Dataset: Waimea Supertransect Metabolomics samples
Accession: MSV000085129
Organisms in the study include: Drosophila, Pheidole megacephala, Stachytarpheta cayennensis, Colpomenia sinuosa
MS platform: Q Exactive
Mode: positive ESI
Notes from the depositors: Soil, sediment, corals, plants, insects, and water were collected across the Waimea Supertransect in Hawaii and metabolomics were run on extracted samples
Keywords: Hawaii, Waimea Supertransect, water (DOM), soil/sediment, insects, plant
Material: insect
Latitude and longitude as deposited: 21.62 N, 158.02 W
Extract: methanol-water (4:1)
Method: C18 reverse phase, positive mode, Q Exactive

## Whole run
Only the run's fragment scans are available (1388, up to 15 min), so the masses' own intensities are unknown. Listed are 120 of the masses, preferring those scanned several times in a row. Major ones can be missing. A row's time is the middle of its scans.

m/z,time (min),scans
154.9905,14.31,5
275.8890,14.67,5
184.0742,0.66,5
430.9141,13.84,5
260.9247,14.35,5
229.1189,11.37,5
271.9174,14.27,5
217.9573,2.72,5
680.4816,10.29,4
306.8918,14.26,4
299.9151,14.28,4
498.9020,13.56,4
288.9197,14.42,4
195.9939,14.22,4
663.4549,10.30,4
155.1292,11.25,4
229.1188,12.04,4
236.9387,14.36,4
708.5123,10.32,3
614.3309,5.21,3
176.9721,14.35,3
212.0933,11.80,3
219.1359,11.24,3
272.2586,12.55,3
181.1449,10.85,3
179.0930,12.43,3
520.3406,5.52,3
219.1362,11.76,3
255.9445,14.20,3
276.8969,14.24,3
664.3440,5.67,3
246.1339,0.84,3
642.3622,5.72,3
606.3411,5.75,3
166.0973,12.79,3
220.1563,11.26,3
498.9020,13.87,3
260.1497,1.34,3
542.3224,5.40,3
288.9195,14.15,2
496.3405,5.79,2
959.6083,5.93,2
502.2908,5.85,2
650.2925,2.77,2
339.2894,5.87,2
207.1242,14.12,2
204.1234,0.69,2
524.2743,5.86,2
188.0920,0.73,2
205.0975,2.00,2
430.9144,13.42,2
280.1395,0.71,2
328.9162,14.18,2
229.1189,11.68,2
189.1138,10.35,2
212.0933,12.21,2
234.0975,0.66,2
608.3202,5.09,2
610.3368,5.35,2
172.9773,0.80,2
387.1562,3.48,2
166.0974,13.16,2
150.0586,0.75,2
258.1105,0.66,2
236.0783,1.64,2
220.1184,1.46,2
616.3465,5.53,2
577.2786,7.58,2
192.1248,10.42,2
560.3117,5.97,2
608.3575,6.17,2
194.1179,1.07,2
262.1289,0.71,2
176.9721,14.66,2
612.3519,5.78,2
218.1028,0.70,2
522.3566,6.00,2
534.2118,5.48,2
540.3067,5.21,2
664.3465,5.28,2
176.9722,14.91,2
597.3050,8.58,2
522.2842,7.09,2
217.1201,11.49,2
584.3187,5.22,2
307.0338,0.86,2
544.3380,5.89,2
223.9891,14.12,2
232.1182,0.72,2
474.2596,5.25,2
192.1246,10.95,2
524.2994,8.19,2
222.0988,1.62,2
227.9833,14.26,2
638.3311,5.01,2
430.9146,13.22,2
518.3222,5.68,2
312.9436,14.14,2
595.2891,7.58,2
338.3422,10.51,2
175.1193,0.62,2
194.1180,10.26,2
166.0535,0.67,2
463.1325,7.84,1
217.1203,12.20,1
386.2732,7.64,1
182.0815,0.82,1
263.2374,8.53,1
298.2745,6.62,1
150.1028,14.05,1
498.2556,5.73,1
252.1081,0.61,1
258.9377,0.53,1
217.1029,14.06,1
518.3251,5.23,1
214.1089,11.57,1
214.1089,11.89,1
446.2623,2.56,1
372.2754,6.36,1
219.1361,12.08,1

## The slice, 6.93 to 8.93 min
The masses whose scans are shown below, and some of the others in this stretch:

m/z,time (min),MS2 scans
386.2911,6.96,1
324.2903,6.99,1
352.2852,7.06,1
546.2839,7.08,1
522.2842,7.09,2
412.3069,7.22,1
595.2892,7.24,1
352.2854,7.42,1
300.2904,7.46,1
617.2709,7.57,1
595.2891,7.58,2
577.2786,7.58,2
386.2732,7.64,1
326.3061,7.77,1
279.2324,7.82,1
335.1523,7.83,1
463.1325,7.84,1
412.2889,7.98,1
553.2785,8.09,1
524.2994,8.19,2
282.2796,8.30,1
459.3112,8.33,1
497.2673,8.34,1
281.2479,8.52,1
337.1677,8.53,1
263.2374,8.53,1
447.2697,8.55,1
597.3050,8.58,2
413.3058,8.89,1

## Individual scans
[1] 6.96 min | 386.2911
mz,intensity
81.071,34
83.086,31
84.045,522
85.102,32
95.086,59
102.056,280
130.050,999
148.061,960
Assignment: C21H39NO5, [M+H]+, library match (level 2). SMILES CCCCCCCCCCCCCCCC(=O)NC(CCC(=O)O)C(=O)O Chain, branch and double-bond positions are not determined.
Peak assignments: 148.061 C5H10NO4+; 130.050 C5H8NO3+; 102.056 C4H8NO2+; 95.086 C7H11+; 85.102 C6H13+; 84.045 C4H6NO+; 83.086 C6H11+; 81.071 C6H9+

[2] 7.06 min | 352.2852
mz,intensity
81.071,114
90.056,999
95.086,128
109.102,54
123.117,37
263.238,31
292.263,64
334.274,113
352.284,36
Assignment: Tentative: FA 18:2 amide of alanine (C21H37NO3, [M+H]+). Compound class: N-acyl amide.
Peak assignments: 352.284 precursor; 263.238 C18H31O+ (loss of C3H7NO2); 123.117 C9H15+; 109.102 C8H13+; 95.086 C7H11+; 90.056 C3H8NO2+; 81.071 C6H9+

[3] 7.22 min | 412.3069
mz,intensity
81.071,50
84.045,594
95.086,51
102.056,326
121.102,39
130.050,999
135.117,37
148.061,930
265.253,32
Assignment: Tentatively the lipid FA 18:1 amide of glutamic acid (C23H41NO5, [M+H]+).
Peak assignments: 148.061 C5H10NO4+; 130.050 C5H8NO3+; 102.056 C4H8NO2+; 95.086 C7H11+; 84.045 C4H6NO+; 81.071 C6H9+

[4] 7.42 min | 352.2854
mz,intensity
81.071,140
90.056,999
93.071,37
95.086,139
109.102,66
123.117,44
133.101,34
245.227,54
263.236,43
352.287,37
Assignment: Tentatively the lipid FA 18:2 amide of alanine (C21H37NO3, [M+H]+).
Peak assignments: 352.287 precursor; 245.227 C18H29+ (loss of C3H9NO3); 123.117 C9H15+; 109.102 C8H13+; 95.086 C7H11+; 90.056 C3H8NO2+; 81.071 C6H9+

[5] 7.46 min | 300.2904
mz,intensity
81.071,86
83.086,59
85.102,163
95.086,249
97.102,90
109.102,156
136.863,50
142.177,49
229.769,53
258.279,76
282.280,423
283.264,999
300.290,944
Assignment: [M+H]+ of C18H37NO2; probably Palmitoylethanolamide, CCCCCCCCCCCCCCCC(=O)NCCO or a near isomer. Class: Organonitrogen compounds.
Peak assignments: 300.290 precursor; 283.264 C18H35O2+ (loss of NH3); 282.280 C18H36NO+ (loss of H2O); 258.279 C16H36NO+ (loss of C2H2O); 109.102 C8H13+; 97.102 C7H13+; 95.086 C7H11+; 85.102 C6H13+; 83.086 C6H11+; 81.071 C6H9+

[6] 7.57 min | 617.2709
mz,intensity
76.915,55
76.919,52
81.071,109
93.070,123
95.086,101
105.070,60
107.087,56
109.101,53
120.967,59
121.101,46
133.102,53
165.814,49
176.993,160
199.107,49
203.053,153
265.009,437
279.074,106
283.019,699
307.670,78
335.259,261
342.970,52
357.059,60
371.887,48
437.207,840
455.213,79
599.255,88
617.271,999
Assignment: Tentatively the lipid LPI 18:3 (C27H47O12P, [M+Na]+).
Peak assignments: 617.271 precursor; 437.207 C21H35NaO6P+ (loss of C6H12O6); 357.059 C11H18O11P+; 335.259 C21H35O3+; 283.019 C6H13NaO9P+; 265.009 C6H11NaO8P+; 203.053 C6H12NaO6+; 176.993 C3H7NaO5P+; 133.102 C10H13+; 121.101 C9H13+; 109.101 C8H13+; 107.087 C8H11+; 105.070 C8H9+; 95.086 C7H11+; 93.070 C7H9+; 81.071 C6H9+

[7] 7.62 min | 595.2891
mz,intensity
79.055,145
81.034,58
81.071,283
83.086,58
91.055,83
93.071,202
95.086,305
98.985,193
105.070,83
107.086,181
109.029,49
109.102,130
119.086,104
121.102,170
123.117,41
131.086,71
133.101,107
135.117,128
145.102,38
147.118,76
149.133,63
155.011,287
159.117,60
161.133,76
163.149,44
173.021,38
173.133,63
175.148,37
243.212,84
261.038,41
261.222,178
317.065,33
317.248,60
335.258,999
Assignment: Comes out with scan 6, and together they fit one molecule, C27H47O12P, as [M+Na]+ there and [M+H]+ here. Likely the lipid LPI 18:3 (C27H47O12P, [M+H]+).
Peak assignments: 335.258 C21H35O3+; 317.248 C21H33O2+; 261.222 C18H29O+; 261.038 C6H14O9P+; 243.212 C18H27+; 173.133 C13H17+; 163.149 C12H19+; 161.133 C12H17+; 159.117 C12H15+; 155.011 C3H8O5P+; 149.133 C11H17+; 147.118 C11H15+; 135.117 C10H15+; 133.101 C10H13+; 131.086 C10H11+; 123.117 C9H15+; 121.102 C9H13+; 119.086 C9H11+; 109.102 C8H13+; 109.029 C6H5O2+; 107.086 C8H11+; 105.070 C8H9+; 98.985 H4O4P+; 95.086 C7H11+; 93.071 C7H9+; 91.055 C7H7+; 83.086 C6H11+; 81.071 C6H9+; 81.034 C5H5O+; 79.055 C6H7+

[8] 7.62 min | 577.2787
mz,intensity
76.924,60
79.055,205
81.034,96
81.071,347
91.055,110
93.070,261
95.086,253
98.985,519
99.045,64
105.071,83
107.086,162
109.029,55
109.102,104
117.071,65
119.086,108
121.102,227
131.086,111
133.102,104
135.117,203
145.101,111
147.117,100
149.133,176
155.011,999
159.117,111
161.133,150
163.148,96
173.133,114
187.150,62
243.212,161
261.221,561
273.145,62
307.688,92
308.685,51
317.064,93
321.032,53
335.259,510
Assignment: Appears at about the same time as scan 7, and together they fit one molecule, C27H47O12P, as [M+H]+ there and [M+H-H2O]+ here. So this ion is probably C27H46O11P+.
Peak assignments: 335.259 C21H35O3+; 317.064 C9H18O10P+; 243.212 C18H27+; 187.150 C14H19+; 173.133 C13H17+; 163.148 C12H19+; 161.133 C12H17+; 159.117 C12H15+; 155.011 C3H8O5P+; 149.133 C11H17+; 147.117 C11H15+; 145.101 C11H13+; 135.117 C10H15+; 133.102 C10H13+; 131.086 C10H11+; 121.102 C9H13+; 119.086 C9H11+; 117.071 C9H9+; 109.102 C8H13+; 109.029 C6H5O2+; 107.086 C8H11+; 105.071 C8H9+; 98.985 H4O4P+; 95.086 C7H11+; 93.070 C7H9+; 91.055 C7H7+; 81.071 C6H9+; 81.034 C5H5O+; 79.055 C6H7+

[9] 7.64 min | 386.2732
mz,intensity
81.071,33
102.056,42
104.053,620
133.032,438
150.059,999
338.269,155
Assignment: Likely the lipid FA 16:1 amide of methionine (C21H39NO3S, [M+H]+).
Peak assignments: 150.059 C5H12NO2S+; 133.032 C5H9O2S+; 104.053 C4H10NS+; 102.056 C4H8NO2+

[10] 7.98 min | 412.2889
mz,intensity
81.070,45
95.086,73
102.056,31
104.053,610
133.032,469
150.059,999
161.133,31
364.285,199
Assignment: Tentatively the lipid FA 18:2 amide of methionine (C23H41NO3S, [M+H]+).
Peak assignments: 150.059 C5H12NO2S+; 133.032 C5H9O2S+; 104.053 C4H10NS+; 95.086 C7H11+; 81.070 C6H9+

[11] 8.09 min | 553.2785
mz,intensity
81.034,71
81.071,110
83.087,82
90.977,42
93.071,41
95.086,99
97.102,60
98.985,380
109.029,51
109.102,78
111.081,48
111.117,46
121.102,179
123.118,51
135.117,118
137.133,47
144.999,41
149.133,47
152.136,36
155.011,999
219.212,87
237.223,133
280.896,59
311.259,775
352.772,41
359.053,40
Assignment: Tentatively the lipid LPI 16:1 (C25H47O12P, [M+H-H2O]+).
Peak assignments: 311.259 C19H35O3+; 237.223 C16H29O+; 219.212 C16H27+; 155.011 C3H8O5P+; 149.133 C11H17+; 137.133 C10H17+; 135.117 C10H15+; 123.118 C9H15+; 121.102 C9H13+; 111.117 C8H15+; 111.081 C7H11O+; 109.102 C8H13+; 109.029 C6H5O2+; 98.985 H4O4P+; 97.102 C7H13+; 95.086 C7H11+; 93.071 C7H9+; 83.087 C6H11+; 81.071 C6H9+; 81.034 C5H5O+

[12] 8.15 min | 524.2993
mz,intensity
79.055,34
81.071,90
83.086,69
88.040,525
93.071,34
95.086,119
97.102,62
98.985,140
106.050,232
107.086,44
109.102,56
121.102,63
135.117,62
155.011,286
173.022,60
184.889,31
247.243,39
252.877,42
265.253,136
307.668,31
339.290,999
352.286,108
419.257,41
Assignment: Composition C24H47NO9P+; not identified further. Class: Glycerophospholipids.
Peak assignments: 419.257 C21H40O6P+ (loss of C3H7NO3); 352.286 C21H38NO3+ (loss of C3H9O6P); 173.022 C3H10O6P+; 155.011 C3H8O5P+; 135.117 C10H15+; 121.102 C9H13+; 109.102 C8H13+; 107.086 C8H11+; 106.050 C3H8NO3+; 98.985 H4O4P+; 97.102 C7H13+; 95.086 C7H11+; 88.040 C3H6NO2+; 83.086 C6H11+; 81.071 C6H9+

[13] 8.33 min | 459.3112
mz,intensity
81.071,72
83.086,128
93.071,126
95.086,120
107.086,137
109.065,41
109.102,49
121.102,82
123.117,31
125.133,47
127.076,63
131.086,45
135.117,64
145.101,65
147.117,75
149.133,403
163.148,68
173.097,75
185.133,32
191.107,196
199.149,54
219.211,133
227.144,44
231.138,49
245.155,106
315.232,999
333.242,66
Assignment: Composition C28H43O5+; not identified further. Class: Prenol lipids.
Peak assignments: 315.232 C21H31O2+ (loss of C7H12O3); 245.155 C16H21O2+; 231.138 C15H19O2+; 227.144 C16H19O+; 219.211 C16H27+; 199.149 C15H19+; 191.107 C12H15O2+; 173.097 C12H13O+; 163.148 C12H19+; 149.133 C11H17+; 147.117 C11H15+; 145.101 C11H13+; 135.117 C10H15+; 131.086 C10H11+; 127.076 C7H11O2+; 125.133 C9H17+; 121.102 C9H13+; 109.102 C8H13+; 109.065 C7H9O+; 107.086 C8H11+; 95.086 C7H11+; 93.071 C7H9+; 83.086 C6H11+; 81.071 C6H9+

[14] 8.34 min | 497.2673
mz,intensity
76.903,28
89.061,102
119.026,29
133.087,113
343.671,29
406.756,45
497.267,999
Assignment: Likely formula C28H42O5 ([M+K]+, ion C28H42KO5+). Class: Prenol lipids. Another ion of the same compound would help confirm this.
Peak assignments: 497.267 precursor; 119.026 C6H8K+

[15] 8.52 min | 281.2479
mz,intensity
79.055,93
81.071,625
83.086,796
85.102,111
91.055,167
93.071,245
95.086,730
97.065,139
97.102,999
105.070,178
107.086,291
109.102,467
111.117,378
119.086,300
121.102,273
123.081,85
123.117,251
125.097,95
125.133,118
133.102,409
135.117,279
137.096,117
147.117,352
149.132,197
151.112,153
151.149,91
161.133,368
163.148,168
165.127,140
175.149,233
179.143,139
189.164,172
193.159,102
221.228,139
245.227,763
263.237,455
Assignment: Composition C18H33O2+; not identified further. Class: Fatty Acyls.
Peak assignments: 263.237 C18H31O+ (loss of H2O); 245.227 C18H29+ (loss of 2 H2O); 221.228 C16H29+ (loss of C2H4O2); 193.159 C13H21O+ (loss of C5H12O); 179.143 C12H19O+ (loss of C6H14O); 165.127 C11H17O+ (loss of C7H16O); 163.148 C12H19+ (loss of C6H14O2); 151.149 C11H19+ (loss of C7H14O2); 151.112 C10H15O+ (loss of C8H18O); 149.132 C11H17+ (loss of C7H16O2); 147.117 C11H15+; 137.096 C9H13O+ (loss of C9H20O); 135.117 C10H15+ (loss of C8H18O2); 133.102 C10H13+; 125.133 C9H17+ (loss of C9H16O2); 125.097 C8H13O+ (loss of C10H20O); 123.117 C9H15+ (loss of C9H18O2); 123.081 C8H11O+ (loss of C10H22O); 121.102 C9H13+ (loss of C9H20O2); 119.086 C9H11+; 111.117 C8H15+ (loss of C10H18O2); 109.102 C8H13+ (loss of C10H20O2); 107.086 C8H11+ (loss of C10H22O2); 105.070 C8H9+; 97.102 C7H13+ (loss of C11H20O2); 97.065 C6H9O+ (loss of C12H24O); 95.086 C7H11+ (loss of C11H22O2); 93.071 C7H9+ (loss of C11H24O2); 91.055 C7H7+; 85.102 C6H13+ (loss of C12H20O2); 83.086 C6H11+ (loss of C12H22O2); 81.071 C6H9+; 79.055 C6H7+

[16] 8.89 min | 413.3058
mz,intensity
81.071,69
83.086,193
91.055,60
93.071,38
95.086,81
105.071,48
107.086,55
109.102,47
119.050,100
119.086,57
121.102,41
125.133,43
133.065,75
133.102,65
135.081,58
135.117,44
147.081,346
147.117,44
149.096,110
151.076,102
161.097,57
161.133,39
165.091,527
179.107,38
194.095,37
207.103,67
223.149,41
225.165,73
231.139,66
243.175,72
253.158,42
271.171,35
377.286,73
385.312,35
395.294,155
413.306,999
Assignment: Composition C27H41O3+; not identified further.
Peak assignments: 413.306 precursor; 385.312 C26H41O2+ (loss of CO); 377.286 C27H37O+ (loss of 2 H2O); 271.171 C18H23O2+ (loss of C9H18O); 243.175 C17H23O+ (loss of C10H18O2); 231.139 C15H19O2+ (loss of C12H22O); 225.165 C17H21+ (loss of C10H20O3); 223.149 C17H19+ (loss of C10H22O3); 207.103 C12H15O3+; 179.107 C11H15O2+; 165.091 C10H13O2+; 161.133 C12H17+; 161.097 C11H13O+; 151.076 C9H11O2+; 149.096 C10H13O+; 147.117 C11H15+; 147.081 C10H11O+; 135.117 C10H15+; 135.081 C9H11O+; 133.102 C10H13+; 133.065 C9H9O+; 125.133 C9H17+; 121.102 C9H13+; 119.086 C9H11+; 119.050 C8H7O+; 109.102 C8H13+; 107.086 C8H11+; 105.071 C8H9+; 95.086 C7H11+; 93.071 C7H9+; 91.055 C7H7+; 83.086 C6H11+; 81.071 C6H9+

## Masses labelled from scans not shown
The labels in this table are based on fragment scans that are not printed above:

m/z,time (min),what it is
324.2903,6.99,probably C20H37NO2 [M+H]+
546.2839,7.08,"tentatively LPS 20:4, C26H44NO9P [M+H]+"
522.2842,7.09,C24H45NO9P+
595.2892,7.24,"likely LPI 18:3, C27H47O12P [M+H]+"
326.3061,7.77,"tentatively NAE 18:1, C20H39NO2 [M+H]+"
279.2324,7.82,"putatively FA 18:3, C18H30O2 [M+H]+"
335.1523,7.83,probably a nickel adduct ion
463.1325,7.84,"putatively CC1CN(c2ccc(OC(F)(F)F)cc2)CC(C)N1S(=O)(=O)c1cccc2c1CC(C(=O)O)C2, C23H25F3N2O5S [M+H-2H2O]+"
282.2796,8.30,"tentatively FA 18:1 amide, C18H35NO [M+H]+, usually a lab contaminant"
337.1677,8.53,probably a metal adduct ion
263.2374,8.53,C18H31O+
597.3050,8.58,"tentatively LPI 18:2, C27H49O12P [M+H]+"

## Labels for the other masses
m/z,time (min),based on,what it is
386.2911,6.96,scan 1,"putatively CCCCCCCCCCCCCCCC(=O)NC(CCC(=O)O)C(=O)O or an isomer, C21H39NO5 [M+H]+"
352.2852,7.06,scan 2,"tentatively FA 18:2 amide of alanine or an isomer, C21H37NO3 [M+H]+"
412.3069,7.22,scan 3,"tentatively FA 18:1 amide of glutamic acid, C23H41NO5 [M+H]+"
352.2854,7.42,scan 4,"tentatively FA 18:2 amide of alanine, C21H37NO3 [M+H]+"
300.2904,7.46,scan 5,"likely Palmitoylethanolamide or an isomer, C18H37NO2 [M+H]+"
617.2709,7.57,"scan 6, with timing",probably [M+Na]+ of the molecule that gives 595.2891 (likely LPI 18:3)
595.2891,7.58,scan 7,"likely LPI 18:3, C27H47O12P [M+H]+"
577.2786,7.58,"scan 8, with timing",probably [M+H-H2O]+ of the molecule that gives 595.2891 (likely LPI 18:3)
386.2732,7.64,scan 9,"likely FA 16:1 amide of methionine, C21H39NO3S [M+H]+"
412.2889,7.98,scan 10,"tentatively FA 18:2 amide of methionine, C23H41NO3S [M+H]+"
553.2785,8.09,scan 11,"tentatively LPI 16:1, C25H47O12P [M+H-H2O]+"
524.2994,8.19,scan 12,C24H47NO9P+
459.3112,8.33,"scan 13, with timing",probably [M+H]+ of the molecule that gives 497.2673 (C28H42O5)
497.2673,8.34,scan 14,probably C28H42O5 [M+K]+
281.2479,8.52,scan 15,C18H33O2+
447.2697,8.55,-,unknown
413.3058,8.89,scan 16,C27H41O3+

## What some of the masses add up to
- At 7.58 min, 3 masses probably come from one molecule, likely LPI 18:3 (C27H47O12P): 595.2891 [M+H]+, 617.2709 [M+Na]+ and 577.2786 [M+H-H2O]+.
- At 8.34 min, 2 masses probably come from one molecule, C28H42O5: 497.2673 [M+K]+ and 459.3112 [M+H]+.